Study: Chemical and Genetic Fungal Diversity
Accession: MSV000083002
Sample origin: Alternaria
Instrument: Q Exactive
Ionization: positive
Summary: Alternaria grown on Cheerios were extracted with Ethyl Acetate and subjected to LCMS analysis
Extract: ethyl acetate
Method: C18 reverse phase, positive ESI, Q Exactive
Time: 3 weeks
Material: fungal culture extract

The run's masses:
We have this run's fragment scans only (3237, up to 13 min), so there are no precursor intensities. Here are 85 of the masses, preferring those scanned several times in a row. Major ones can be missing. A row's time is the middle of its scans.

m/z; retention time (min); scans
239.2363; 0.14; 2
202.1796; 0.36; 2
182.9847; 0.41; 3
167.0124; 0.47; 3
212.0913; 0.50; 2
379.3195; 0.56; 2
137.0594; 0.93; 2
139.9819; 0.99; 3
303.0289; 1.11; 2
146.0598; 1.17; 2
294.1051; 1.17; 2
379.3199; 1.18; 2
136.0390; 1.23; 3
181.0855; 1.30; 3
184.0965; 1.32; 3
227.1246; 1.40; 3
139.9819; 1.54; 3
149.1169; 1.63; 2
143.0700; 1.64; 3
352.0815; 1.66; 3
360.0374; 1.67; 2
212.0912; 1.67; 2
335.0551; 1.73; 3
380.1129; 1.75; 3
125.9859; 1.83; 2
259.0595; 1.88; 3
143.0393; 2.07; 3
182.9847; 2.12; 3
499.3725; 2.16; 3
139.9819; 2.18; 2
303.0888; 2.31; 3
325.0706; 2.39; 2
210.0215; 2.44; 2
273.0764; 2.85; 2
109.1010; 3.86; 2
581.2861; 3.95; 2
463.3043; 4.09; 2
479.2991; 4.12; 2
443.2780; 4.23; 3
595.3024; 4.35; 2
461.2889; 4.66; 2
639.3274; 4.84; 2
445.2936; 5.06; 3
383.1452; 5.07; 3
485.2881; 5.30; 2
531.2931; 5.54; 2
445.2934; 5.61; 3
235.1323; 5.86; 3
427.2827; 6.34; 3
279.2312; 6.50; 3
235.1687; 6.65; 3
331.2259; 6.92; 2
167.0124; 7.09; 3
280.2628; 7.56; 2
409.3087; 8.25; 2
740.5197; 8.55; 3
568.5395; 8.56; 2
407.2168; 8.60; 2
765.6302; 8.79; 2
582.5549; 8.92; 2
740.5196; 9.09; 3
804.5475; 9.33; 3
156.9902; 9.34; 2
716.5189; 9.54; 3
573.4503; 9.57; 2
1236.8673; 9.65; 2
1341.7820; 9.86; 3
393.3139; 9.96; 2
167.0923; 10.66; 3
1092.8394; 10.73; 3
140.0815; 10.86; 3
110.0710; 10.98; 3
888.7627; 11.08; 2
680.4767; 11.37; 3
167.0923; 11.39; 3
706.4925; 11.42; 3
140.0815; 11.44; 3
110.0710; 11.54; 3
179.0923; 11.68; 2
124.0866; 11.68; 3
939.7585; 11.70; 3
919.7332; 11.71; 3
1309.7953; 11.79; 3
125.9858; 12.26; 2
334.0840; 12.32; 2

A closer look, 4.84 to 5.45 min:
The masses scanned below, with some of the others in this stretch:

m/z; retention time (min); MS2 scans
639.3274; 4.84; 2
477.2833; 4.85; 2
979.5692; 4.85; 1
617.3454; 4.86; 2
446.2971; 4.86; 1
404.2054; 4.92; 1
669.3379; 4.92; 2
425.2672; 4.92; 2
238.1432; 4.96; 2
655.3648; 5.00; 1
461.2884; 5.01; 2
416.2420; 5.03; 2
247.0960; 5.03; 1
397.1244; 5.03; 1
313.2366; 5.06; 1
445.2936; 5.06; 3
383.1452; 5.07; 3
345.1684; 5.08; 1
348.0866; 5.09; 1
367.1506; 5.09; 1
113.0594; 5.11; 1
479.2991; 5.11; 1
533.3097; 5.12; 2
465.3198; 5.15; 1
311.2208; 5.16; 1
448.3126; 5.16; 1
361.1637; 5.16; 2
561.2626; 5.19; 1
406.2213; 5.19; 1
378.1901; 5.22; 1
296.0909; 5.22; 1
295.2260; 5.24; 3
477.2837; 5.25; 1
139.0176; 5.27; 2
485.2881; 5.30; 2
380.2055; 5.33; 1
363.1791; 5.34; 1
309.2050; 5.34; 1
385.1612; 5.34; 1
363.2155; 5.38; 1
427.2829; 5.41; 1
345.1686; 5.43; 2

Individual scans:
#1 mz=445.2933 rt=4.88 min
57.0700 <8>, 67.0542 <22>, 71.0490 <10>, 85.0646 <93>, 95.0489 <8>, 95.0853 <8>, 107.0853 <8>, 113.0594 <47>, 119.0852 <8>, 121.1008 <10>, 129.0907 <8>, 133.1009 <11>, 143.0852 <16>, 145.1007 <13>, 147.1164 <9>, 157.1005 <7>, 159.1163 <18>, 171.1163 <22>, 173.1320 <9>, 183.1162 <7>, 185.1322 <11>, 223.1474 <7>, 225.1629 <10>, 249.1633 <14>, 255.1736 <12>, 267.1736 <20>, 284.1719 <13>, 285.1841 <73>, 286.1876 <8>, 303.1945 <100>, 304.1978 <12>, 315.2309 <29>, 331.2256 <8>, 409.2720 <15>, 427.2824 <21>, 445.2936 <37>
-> Ion formula C27H41O5+; adduct and structure open. Estimated probability 1.00.
Annotated peaks:
  445.2936: precursor
  427.2824: C27H39O4+ (loss of H2O)
  409.2720: C27H37O3+ (loss of 2 H2O)
  331.2256: C21H31O3+ (loss of C6H10O2)
  315.2309: C21H31O2+ (loss of C6H10O3)
  303.1945: C19H27O3+ (loss of C8H14O2)
  285.1841: C19H25O2+ (loss of C8H16O3)
  267.1736: C19H23O+ (loss of C8H18O4)
  255.1736: C18H23O+ (loss of C9H18O4)
  225.1629: C17H21+
  223.1474: C17H19+
  185.1322: C14H17+
  183.1162: C14H15+
  173.1320: C13H17+
  171.1163: C13H15+
  159.1163: C12H15+
  157.1005: C12H13+
  147.1164: C11H15+
  145.1007: C11H13+
  143.0852: C11H11+
  133.1009: C10H13+
  129.0907: C7H13O2+
  121.1008: C9H13+
  119.0852: C9H11+
  113.0594: C6H9O2+
  107.0853: C8H11+
  95.0853: C7H11+
  95.0489: C6H7O+
  85.0646: C5H9O+
  71.0490: C4H7O+
  67.0542: C5H7+
  57.0700: C4H9+

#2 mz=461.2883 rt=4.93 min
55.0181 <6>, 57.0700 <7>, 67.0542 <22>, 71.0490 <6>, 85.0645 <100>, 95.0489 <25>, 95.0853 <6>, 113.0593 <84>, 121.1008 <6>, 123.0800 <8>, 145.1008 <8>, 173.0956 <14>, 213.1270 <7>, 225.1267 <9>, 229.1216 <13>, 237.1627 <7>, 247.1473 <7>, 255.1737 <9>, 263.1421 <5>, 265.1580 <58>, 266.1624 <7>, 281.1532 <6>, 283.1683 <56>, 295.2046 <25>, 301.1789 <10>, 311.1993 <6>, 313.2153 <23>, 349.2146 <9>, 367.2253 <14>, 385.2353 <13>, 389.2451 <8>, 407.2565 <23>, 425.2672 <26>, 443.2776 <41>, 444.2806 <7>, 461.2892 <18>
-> Ion formula C27H41O6+; adduct and structure open. Estimated probability 1.00.
Annotated peaks:
  461.2892: precursor
  443.2776: C27H39O5+ (loss of H2O)
  425.2672: C27H37O4+ (loss of 2 H2O)
  407.2565: C27H35O3+ (loss of 3 H2O)
  385.2353: C24H33O4+ (loss of C3H8O2)
  367.2253: C24H31O3+
  349.2146: C24H29O2+
  313.2153: C21H29O2+ (loss of C6H12O4)
  311.1993: C21H27O2+ (loss of C6H14O4)
  301.1789: C19H25O3+ (loss of C8H16O3)
  295.2046: C21H27O+ (loss of C6H14O5)
  283.1683: C19H23O2+ (loss of C8H18O4)
  255.1737: C18H23O+
  247.1473: C19H19+
  237.1627: C18H21+
  229.1216: C15H17O2+
  225.1267: C16H17O+
  213.1270: C15H17O+
  173.0956: C12H13O+
  145.1008: C11H13+
  123.0800: C8H11O+
  121.1008: C9H13+
  113.0593: C6H9O2+
  95.0853: C7H11+
  95.0489: C6H7O+
  85.0645: C5H9O+
  71.0490: C4H7O+
  67.0542: C5H7+
  57.0700: C4H9+
  55.0181: C3H3O+

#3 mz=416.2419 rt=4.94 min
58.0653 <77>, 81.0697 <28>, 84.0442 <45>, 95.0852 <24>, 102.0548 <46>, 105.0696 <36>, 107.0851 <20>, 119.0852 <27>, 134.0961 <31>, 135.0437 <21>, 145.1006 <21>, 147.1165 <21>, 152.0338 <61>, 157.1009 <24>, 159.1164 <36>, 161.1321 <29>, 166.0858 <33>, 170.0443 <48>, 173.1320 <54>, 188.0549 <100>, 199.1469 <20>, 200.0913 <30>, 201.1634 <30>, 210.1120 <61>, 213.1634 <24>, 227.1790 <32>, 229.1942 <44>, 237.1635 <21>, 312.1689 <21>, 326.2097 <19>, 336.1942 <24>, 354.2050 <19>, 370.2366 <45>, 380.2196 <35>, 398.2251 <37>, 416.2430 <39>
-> Ion formula C24H34NO5+; adduct and structure open. Estimated probability 1.00.
Annotated peaks:
  416.2430: precursor
  370.2366: C23H32NO3+ (loss of CH2O2)
  354.2050: C22H28NO3+ (loss of C2H6O2)
  336.1942: C22H26NO2+
  326.2097: C21H28NO2+ (loss of C3H6O3)
  237.1635: C18H21+ (loss of C6H13NO5)
  229.1942: C17H25+ (loss of C7H9NO5)
  227.1790: C17H23+ (loss of C7H11NO5)
  213.1634: C16H21+
  210.1120: C11H16NO3+
  201.1634: C15H21+
  200.0913: C9H14NO4+
  199.1469: C15H19+
  188.0549: C7H10NO5+
  173.1320: C13H17+
  170.0443: C7H8NO4+
  166.0858: C9H12NO2+
  161.1321: C12H17+
  159.1164: C12H15+
  157.1009: C12H13+
  152.0338: C7H6NO3+
  147.1165: C11H15+
  145.1006: C11H13+
  135.0437: C8H7O2+
  134.0961: C9H12N+
  119.0852: C9H11+
  107.0851: C8H11+
  105.0696: C8H9+
  102.0548: C4H8NO2+
  95.0852: C7H11+
  84.0442: C4H6NO+
  81.0697: C6H9+
  58.0653: C3H8N+

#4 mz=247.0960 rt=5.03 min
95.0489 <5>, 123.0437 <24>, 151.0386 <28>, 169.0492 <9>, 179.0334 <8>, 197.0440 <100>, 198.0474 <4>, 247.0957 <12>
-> Likely formula C14H14O4 ([M+H]+, ion C14H15O4+). Much of the strong signal is not assigned to this ion.

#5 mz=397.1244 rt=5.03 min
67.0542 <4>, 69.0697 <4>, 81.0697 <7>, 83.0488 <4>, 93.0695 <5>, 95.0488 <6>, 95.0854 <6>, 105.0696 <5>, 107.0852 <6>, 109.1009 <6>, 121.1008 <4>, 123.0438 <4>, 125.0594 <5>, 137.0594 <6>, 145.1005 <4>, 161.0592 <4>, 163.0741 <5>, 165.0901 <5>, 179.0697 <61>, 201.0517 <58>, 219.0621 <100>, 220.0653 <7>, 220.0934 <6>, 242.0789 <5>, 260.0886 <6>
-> Likely formula C20H22O7 ([M+Na]+, ion C20H22NaO7+). Estimated probability 0.97.
Annotated peaks:
  219.0621: C10H12NaO4+ (loss of C10H10O3)
  201.0517: C10H10NaO3+ (loss of C10H12O4)
  179.0697: C10H11O3+
  165.0901: C10H13O2+
  163.0741: C10H11O2+
  161.0592: C10H9O2+
  145.1005: C11H13+
  137.0594: C8H9O2+
  125.0594: C7H9O2+
  123.0438: C7H7O2+
  121.1008: C9H13+
  109.1009: C8H13+
  107.0852: C8H11+
  105.0696: C8H9+
  95.0854: C7H11+
  95.0488: C6H7O+
  93.0695: C7H9+
  83.0488: C5H7O+
  81.0697: C6H9+
  69.0697: C5H9+
  67.0542: C5H7+

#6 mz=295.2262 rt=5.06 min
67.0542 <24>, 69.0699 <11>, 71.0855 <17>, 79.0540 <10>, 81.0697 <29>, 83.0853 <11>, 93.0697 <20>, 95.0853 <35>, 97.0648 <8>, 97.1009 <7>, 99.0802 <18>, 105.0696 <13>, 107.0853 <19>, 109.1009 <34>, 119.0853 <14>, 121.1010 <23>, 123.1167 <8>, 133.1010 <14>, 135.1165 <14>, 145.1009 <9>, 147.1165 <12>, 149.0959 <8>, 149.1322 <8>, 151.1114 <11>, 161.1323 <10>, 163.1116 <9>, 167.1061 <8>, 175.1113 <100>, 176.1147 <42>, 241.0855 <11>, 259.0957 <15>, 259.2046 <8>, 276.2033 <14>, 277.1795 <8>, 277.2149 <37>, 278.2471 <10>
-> Ion formula C18H31O3+; adduct and structure open. Estimated probability 1.00.
Annotated peaks:
  277.2149: C18H29O2+ (loss of H2O)
  259.2046: C18H27O+ (loss of 2 H2O)
  167.1061: C10H15O2+ (loss of C8H16O)
  163.1116: C11H15O+ (loss of C7H16O2)
  161.1323: C12H17+ (loss of C6H14O3)
  151.1114: C10H15O+ (loss of C8H16O2)
  149.1322: C11H17+ (loss of C7H14O3)
  149.0959: C10H13O+ (loss of C8H18O2)
  147.1165: C11H15+ (loss of C7H16O3)
  145.1009: C11H13+
  135.1165: C10H15+ (loss of C8H16O3)
  133.1010: C10H13+ (loss of C8H18O3)
  123.1167: C9H15+ (loss of C9H16O3)
  121.1010: C9H13+ (loss of C9H18O3)
  119.0853: C9H11+ (loss of C9H20O3)
  109.1009: C8H13+ (loss of C10H18O3)
  107.0853: C8H11+ (loss of C10H20O3)
  105.0696: C8H9+ (loss of C10H22O3)
  99.0802: C6H11O+ (loss of C12H20O2)
  97.1009: C7H13+ (loss of C11H18O3)
  97.0648: C6H9O+ (loss of C12H22O2)
  95.0853: C7H11+
  93.0697: C7H9+
  83.0853: C6H11+
  81.0697: C6H9+
  79.0540: C6H7+
  71.0855: C5H11+
  69.0699: C5H9+
  67.0542: C5H7+

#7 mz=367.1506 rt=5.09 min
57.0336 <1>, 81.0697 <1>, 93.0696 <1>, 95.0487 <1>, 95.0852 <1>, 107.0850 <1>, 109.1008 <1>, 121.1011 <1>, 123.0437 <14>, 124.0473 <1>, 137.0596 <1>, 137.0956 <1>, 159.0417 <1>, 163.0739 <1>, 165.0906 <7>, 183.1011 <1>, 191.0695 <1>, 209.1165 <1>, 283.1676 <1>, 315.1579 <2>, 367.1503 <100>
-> Likely formula C20H24O5 ([M+Na]+, ion C20H24NaO5+). Estimated probability 0.91.
Annotated peaks:
  367.1503: precursor
  315.1579: C19H23O4+ (loss of CHNaO)
  283.1676: C19H23O2+ (loss of CHNaO3)
  209.1165: C12H17O3+ (loss of C8H7NaO2)
  191.0695: C11H11O3+ (loss of C9H13NaO2)
  183.1011: C10H15O3+ (loss of C10H9NaO2)
  165.0906: C10H13O2+
  159.0417: C8H8NaO2+
  137.0956: C9H13O+
  137.0596: C8H9O2+
  123.0437: C7H7O2+
  121.1011: C9H13+
  109.1008: C8H13+
  107.0850: C8H11+
  95.0852: C7H11+
  95.0487: C6H7O+
  93.0696: C7H9+
  81.0697: C6H9+
  57.0336: C3H5O+

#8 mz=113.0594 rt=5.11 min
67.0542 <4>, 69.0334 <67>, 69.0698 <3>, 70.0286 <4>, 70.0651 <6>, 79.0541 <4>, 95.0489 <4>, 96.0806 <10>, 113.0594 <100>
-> Tentatively (Hydroxyethyl)methacrylate, C=C(C)C(=O)OCCO (C6H10O3, [M+H-H2O]+). Estimated probability 0.67.
Ranked candidates for C6H10O3 [M+H-H2O]+:
  (Hydroxyethyl)methacrylate, C=C(C)C(=O)OCCO: 67%
  other: 33%
Annotated peaks:
  113.0594: precursor
  95.0489: C6H7O+ (loss of H2O)
  69.0698: C5H9+ (loss of CO2)
  69.0334: C4H5O+ (loss of C2H4O)
  67.0542: C5H7+ (loss of CH2O2)

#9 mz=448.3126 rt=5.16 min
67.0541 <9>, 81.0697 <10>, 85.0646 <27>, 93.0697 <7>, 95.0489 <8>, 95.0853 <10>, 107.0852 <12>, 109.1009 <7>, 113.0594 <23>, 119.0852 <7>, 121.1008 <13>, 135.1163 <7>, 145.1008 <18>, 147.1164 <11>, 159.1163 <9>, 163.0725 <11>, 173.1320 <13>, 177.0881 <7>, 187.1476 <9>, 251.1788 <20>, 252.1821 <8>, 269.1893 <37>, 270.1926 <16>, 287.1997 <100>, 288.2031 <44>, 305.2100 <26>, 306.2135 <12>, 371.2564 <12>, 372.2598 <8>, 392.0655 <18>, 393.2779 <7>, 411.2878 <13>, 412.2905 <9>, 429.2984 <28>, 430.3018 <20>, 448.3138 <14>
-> Ion formula C27H43O5+; adduct and structure open. What was isolated is the M+1 isotope of that ion. Estimated probability 0.98.

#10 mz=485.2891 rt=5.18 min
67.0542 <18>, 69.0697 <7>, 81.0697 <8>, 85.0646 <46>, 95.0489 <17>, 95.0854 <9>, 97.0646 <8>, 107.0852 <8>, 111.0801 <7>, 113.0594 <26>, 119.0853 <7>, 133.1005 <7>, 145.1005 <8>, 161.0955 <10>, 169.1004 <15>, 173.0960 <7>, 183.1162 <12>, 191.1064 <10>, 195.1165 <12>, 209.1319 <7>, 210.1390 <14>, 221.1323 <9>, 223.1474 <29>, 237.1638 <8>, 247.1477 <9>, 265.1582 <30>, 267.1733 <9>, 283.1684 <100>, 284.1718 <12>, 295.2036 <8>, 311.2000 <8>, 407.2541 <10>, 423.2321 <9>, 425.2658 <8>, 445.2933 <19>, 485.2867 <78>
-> Ion formula probably C29H41O6+. Estimated probability 0.76.
Annotated peaks:
  485.2867: precursor
  311.2000: C21H27O2+ (loss of C8H14O4)
  283.1684: C19H23O2+
  267.1733: C19H23O+
  265.1582: C19H21O+
  247.1477: C19H19+
  237.1638: C18H21+
  223.1474: C17H19+
  221.1323: C17H17+
  210.1390: C16H18+•
  209.1319: C16H17+
  195.1165: C15H15+
  191.1064: C12H15O2+
  183.1162: C14H15+
  173.0960: C12H13O+
  169.1004: C13H13+
  161.0955: C11H13O+
  145.1005: C11H13+
  133.1005: C10H13+
  119.0853: C9H11+
  113.0594: C6H9O2+
  111.0801: C7H11O+
  107.0852: C8H11+
  97.0646: C6H9O+
  95.0854: C7H11+
  95.0489: C6H7O+
  85.0646: C5H9O+
  81.0697: C6H9+
  69.0697: C5H9+
  67.0542: C5H7+

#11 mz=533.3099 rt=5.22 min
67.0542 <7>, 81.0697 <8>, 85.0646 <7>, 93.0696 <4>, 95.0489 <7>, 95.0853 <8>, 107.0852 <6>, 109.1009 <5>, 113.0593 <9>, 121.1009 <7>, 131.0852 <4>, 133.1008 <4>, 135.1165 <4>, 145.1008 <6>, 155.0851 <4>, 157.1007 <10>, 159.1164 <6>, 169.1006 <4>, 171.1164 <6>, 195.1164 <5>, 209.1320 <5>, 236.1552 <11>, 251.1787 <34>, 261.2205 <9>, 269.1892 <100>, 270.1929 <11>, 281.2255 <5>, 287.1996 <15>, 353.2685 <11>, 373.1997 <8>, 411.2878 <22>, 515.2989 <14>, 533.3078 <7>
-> Likely formula C30H44O8 ([M+H]+, ion C30H45O8+). Estimated probability 0.77.
Annotated peaks:
  533.3078: precursor
  515.2989: C30H43O7+ (loss of H2O)
  411.2878: C27H39O3+ (loss of C3H6O5)
  373.1997: C22H29O5+ (loss of C8H16O3)
  353.2685: C21H37O4+ (loss of C9H8O4)
  287.1996: C19H27O2+
  281.2255: C21H29+
  269.1892: C19H25O+
  261.2205: C18H29O+
  251.1787: C19H23+
  236.1552: C18H20+•
  209.1320: C16H17+
  195.1164: C15H15+
  171.1164: C13H15+
  169.1006: C13H13+
  159.1164: C12H15+
  157.1007: C12H13+
  155.0851: C12H11+
  145.1008: C11H13+
  135.1165: C10H15+
  133.1008: C10H13+
  131.0852: C10H11+
  121.1009: C9H13+
  113.0593: C6H9O2+
  109.1009: C8H13+
  107.0852: C8H11+
  95.0853: C7H11+
  95.0489: C6H7O+
  93.0696: C7H9+
  85.0646: C5H9O+
  81.0697: C6H9+
  67.0542: C5H7+

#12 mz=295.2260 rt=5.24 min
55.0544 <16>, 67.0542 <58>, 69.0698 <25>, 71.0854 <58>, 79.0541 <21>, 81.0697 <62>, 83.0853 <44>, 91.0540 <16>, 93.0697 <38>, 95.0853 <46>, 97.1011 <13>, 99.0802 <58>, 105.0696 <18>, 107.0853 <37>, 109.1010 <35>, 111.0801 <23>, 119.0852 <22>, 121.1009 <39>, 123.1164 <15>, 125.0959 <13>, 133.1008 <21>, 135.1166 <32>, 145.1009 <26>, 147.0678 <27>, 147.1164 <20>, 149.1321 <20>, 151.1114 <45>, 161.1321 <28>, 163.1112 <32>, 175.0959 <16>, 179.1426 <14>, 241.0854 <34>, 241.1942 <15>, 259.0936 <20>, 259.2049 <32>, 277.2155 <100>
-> A weak lead: FA 18:3;O, C18H30O3, [M+H]+. Estimated probability 0.53.
Annotated peaks:
  277.2155: C18H29O2+ (loss of H2O)
  259.2049: C18H27O+ (loss of 2 H2O)
  241.1942: C18H25+ (loss of 3 H2O)
  179.1426: C12H19O+ (loss of C6H12O2)
  163.1112: C11H15O+ (loss of C7H16O2)
  161.1321: C12H17+ (loss of C6H14O3)
  151.1114: C10H15O+ (loss of C8H16O2)
  149.1321: C11H17+ (loss of C7H14O3)
  147.1164: C11H15+ (loss of C7H16O3)
  145.1009: C11H13+
  135.1166: C10H15+ (loss of C8H16O3)
  133.1008: C10H13+ (loss of C8H18O3)
  125.0959: C8H13O+ (loss of C10H18O2)
  123.1164: C9H15+ (loss of C9H16O3)
  121.1009: C9H13+ (loss of C9H18O3)
  119.0852: C9H11+ (loss of C9H20O3)
  111.0801: C7H11O+ (loss of C11H20O2)
  109.1010: C8H13+ (loss of C10H18O3)
  107.0853: C8H11+ (loss of C10H20O3)
  105.0696: C8H9+ (loss of C10H22O3)
  99.0802: C6H11O+ (loss of C12H20O2)
  97.1011: C7H13+ (loss of C11H18O3)
  95.0853: C7H11+
  93.0697: C7H9+
  91.0540: C7H7+
  83.0853: C6H11+
  81.0697: C6H9+
  79.0541: C6H7+
  71.0854: C5H11+
  69.0698: C5H9+
  67.0542: C5H7+
  55.0544: C4H7+

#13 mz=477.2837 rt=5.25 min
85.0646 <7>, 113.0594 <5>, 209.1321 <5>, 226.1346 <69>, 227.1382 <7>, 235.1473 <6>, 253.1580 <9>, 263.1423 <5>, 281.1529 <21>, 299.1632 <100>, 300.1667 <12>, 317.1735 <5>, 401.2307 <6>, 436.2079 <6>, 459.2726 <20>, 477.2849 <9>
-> Likely formula C27H40O7 ([M+H]+, ion C27H41O7+). Estimated probability 0.82.
Annotated peaks:
  477.2849: precursor
  459.2726: C27H39O6+ (loss of H2O)
  401.2307: C24H33O5+ (loss of C3H8O2)
  317.1735: C19H25O4+ (loss of C8H16O3)
  299.1632: C19H23O3+ (loss of C8H18O4)
  253.1580: C18H21O+
  235.1473: C18H19+
  226.1346: C16H18O+•
  209.1321: C16H17+
  113.0594: C6H9O2+
  85.0646: C5H9O+

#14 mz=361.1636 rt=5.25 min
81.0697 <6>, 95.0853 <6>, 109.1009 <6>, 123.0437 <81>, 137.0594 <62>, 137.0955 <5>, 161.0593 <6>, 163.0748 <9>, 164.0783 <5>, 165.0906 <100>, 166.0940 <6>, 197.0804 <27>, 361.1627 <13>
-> Likely formula C20H24O6 ([M+H]+, ion C20H25O6+). Estimated probability 0.90.
Ranked candidates for C20H24O6 [M+H]+:
  CCCc1c(OCCCCc2cccc(O)c2O)ccc(C(=O)O)c1O: 14%
  other: 86%
Annotated peaks:
  361.1627: precursor
  197.0804: C10H13O4+ (loss of C10H12O2)
  165.0906: C10H13O2+ (loss of C10H12O4)
  163.0748: C10H11O2+ (loss of C10H14O4)
  161.0593: C10H9O2+
  137.0955: C9H13O+
  137.0594: C8H9O2+
  123.0437: C7H7O2+
  109.1009: C8H13+
  95.0853: C7H11+
  81.0697: C6H9+

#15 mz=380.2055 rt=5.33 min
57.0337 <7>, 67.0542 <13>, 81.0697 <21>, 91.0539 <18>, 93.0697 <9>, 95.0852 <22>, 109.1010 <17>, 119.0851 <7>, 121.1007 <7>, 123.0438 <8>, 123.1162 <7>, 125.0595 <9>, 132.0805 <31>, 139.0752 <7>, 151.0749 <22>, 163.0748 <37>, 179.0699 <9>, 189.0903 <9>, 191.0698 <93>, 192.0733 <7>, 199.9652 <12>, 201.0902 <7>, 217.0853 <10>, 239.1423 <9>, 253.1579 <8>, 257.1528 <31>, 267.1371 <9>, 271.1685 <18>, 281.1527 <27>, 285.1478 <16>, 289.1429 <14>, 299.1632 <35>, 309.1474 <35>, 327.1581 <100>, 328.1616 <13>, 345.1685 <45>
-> Ion formula C20H30NO6+; adduct and structure open. Estimated probability 1.00.
Annotated peaks:
  345.1685: C20H25O5+ (loss of H2O + NH3)
  327.1581: C20H23O4+ (loss of 2 H2O + NH3)
  309.1474: C20H21O3+
  299.1632: C19H23O3+
  289.1429: C17H21O4+ (loss of C3H9NO2)
  285.1478: C18H21O3+
  281.1527: C19H21O2+
  271.1685: C18H23O2+ (loss of C2H7NO4)
  267.1371: C18H19O2+
  257.1528: C17H21O2+ (loss of C3H9NO4)
  253.1579: C18H21O+
  239.1423: C17H19O+
  217.0853: C13H13O3+ (loss of C7H17NO3)
  201.0902: C13H13O2+ (loss of C7H17NO4)
  191.0698: C11H11O3+ (loss of C9H19NO3)
  189.0903: C12H13O2+ (loss of C8H17NO4)
  179.0699: C10H11O3+
  163.0748: C10H11O2+
  151.0749: C9H11O2+
  139.0752: C8H11O2+
  125.0595: C7H9O2+
  123.1162: C9H15+
  123.0438: C7H7O2+
  121.1007: C9H13+
  119.0851: C9H11+
  109.1010: C8H13+
  95.0852: C7H11+
  93.0697: C7H9+
  91.0539: C7H7+
  81.0697: C6H9+
  67.0542: C5H7+
  57.0337: C3H5O+

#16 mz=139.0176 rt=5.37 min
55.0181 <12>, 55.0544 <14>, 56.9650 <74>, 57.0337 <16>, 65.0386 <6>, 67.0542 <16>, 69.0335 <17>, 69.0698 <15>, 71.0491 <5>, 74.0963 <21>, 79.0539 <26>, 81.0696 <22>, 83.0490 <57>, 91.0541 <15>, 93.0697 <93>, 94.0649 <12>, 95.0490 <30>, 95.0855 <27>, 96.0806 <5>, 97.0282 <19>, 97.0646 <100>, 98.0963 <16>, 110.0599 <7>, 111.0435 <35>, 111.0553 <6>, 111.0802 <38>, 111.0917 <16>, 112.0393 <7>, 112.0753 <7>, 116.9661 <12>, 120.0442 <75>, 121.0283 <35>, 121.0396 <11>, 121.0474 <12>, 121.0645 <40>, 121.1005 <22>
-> Probably not a sample metabolite as such: calcium adduct ion, CaC4H7N2O+. This scan alone may not settle the call. Estimated probability 0.77.

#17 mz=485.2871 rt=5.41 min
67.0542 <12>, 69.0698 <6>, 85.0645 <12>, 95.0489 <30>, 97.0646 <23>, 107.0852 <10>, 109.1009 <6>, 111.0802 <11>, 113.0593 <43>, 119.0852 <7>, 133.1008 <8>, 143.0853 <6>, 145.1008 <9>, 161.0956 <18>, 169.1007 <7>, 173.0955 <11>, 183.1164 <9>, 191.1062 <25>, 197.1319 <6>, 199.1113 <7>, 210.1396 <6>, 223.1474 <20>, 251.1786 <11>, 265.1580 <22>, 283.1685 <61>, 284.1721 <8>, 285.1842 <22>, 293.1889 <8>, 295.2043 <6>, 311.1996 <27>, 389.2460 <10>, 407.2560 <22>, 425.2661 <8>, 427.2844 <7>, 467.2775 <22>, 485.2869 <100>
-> Ion formula probably C29H41O6+. Estimated probability 0.76.
Annotated peaks:
  485.2869: precursor
  467.2775: C29H39O5+ (loss of H2O)
  427.2844: C27H39O4+ (loss of C2H2O2)
  425.2661: C27H37O4+ (loss of C2H4O2)
  407.2560: C27H35O3+ (loss of C2H6O3)
  389.2460: C27H33O2+
  311.1996: C21H27O2+ (loss of C8H14O4)
  295.2043: C21H27O+ (loss of C8H14O5)
  293.1889: C21H25O+ (loss of C8H16O5)
  285.1842: C19H25O2+
  283.1685: C19H23O2+
  265.1580: C19H21O+
  251.1786: C19H23+
  223.1474: C17H19+
  210.1396: C16H18+•
  199.1113: C14H15O+
  197.1319: C15H17+
  191.1062: C12H15O2+
  183.1164: C14H15+
  173.0955: C12H13O+
  169.1007: C13H13+
  161.0956: C11H13O+
  145.1008: C11H13+
  143.0853: C11H11+
  133.1008: C10H13+
  119.0852: C9H11+
  113.0593: C6H9O2+
  111.0802: C7H11O+
  109.1009: C8H13+
  107.0852: C8H11+
  97.0646: C6H9O+
  95.0489: C6H7O+
  85.0645: C5H9O+
  69.0698: C5H9+
  67.0542: C5H7+

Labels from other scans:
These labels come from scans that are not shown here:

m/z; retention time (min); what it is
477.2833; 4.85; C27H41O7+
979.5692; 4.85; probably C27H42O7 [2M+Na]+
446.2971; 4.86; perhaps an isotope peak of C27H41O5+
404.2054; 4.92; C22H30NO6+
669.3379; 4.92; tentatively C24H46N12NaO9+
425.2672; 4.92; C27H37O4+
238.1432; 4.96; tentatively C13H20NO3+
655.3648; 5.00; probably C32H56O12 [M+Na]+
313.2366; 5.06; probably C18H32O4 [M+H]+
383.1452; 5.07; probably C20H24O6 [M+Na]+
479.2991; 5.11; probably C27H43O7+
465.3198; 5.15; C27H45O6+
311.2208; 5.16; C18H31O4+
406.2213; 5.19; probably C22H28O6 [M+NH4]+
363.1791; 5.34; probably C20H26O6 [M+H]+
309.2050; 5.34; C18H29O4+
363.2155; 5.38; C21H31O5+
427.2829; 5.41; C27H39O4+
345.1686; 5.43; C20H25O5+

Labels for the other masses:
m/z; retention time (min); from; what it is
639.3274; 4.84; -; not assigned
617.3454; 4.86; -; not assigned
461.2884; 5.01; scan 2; C27H41O6+
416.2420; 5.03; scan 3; C24H34NO5+
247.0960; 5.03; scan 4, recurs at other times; probably C14H14O4 [M+H]+ (the spectrum may be mixed) (perhaps background, or a peak's tail)
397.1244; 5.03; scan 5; probably C20H22O7 [M+Na]+
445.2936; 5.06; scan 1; C27H41O5+
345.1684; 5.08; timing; probably [M+H]+ of the molecule that gives 367.1506 (C20H24O5)
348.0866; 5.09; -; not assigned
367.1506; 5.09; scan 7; probably C20H24O5 [M+Na]+
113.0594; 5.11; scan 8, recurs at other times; tentatively (Hydroxyethyl)methacrylate, C6H10O3 [M+H-H2O]+, usually a lab contaminant (perhaps background, or a peak's tail)
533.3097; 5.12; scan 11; probably C30H44O8 [M+H]+
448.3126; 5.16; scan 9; perhaps an isotope peak of C27H43O5+
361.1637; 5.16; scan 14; probably C20H24O6 [M+H]+
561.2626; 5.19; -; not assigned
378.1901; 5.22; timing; probably [M+NH4]+ of the molecule that gives 361.1637 (C20H24O6)
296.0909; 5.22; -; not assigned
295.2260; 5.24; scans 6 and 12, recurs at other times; tentatively FA 18:3;O, C18H30O3 [M+H]+ (perhaps background, or a peak's tail)
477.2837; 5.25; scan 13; probably C27H40O7 [M+H]+
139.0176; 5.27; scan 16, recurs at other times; probably a calcium adduct ion (perhaps background, or a peak's tail)
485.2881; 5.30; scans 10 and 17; tentatively C29H41O6+
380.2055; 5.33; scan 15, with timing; probably [M+NH4]+ of the molecule that gives 363.1791 (C20H26O6)
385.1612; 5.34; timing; probably [M+Na]+ of the molecule that gives 363.1791 (C20H26O6)

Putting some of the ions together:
- At 5.09 min, 2 masses probably come from one molecule, C20H24O5: 367.1506 [M+Na]+ and 345.1684 [M+H]+.
- At 5.16 min, 2 masses probably come from one molecule, C20H24O6: 361.1637 [M+H]+ and 378.1901 [M+NH4]+.
- At 5.34 min, 3 masses probably come from one molecule, C20H26O6: 363.1791 [M+H]+, 385.1612 [M+Na]+ and 380.2055 [M+NH4]+.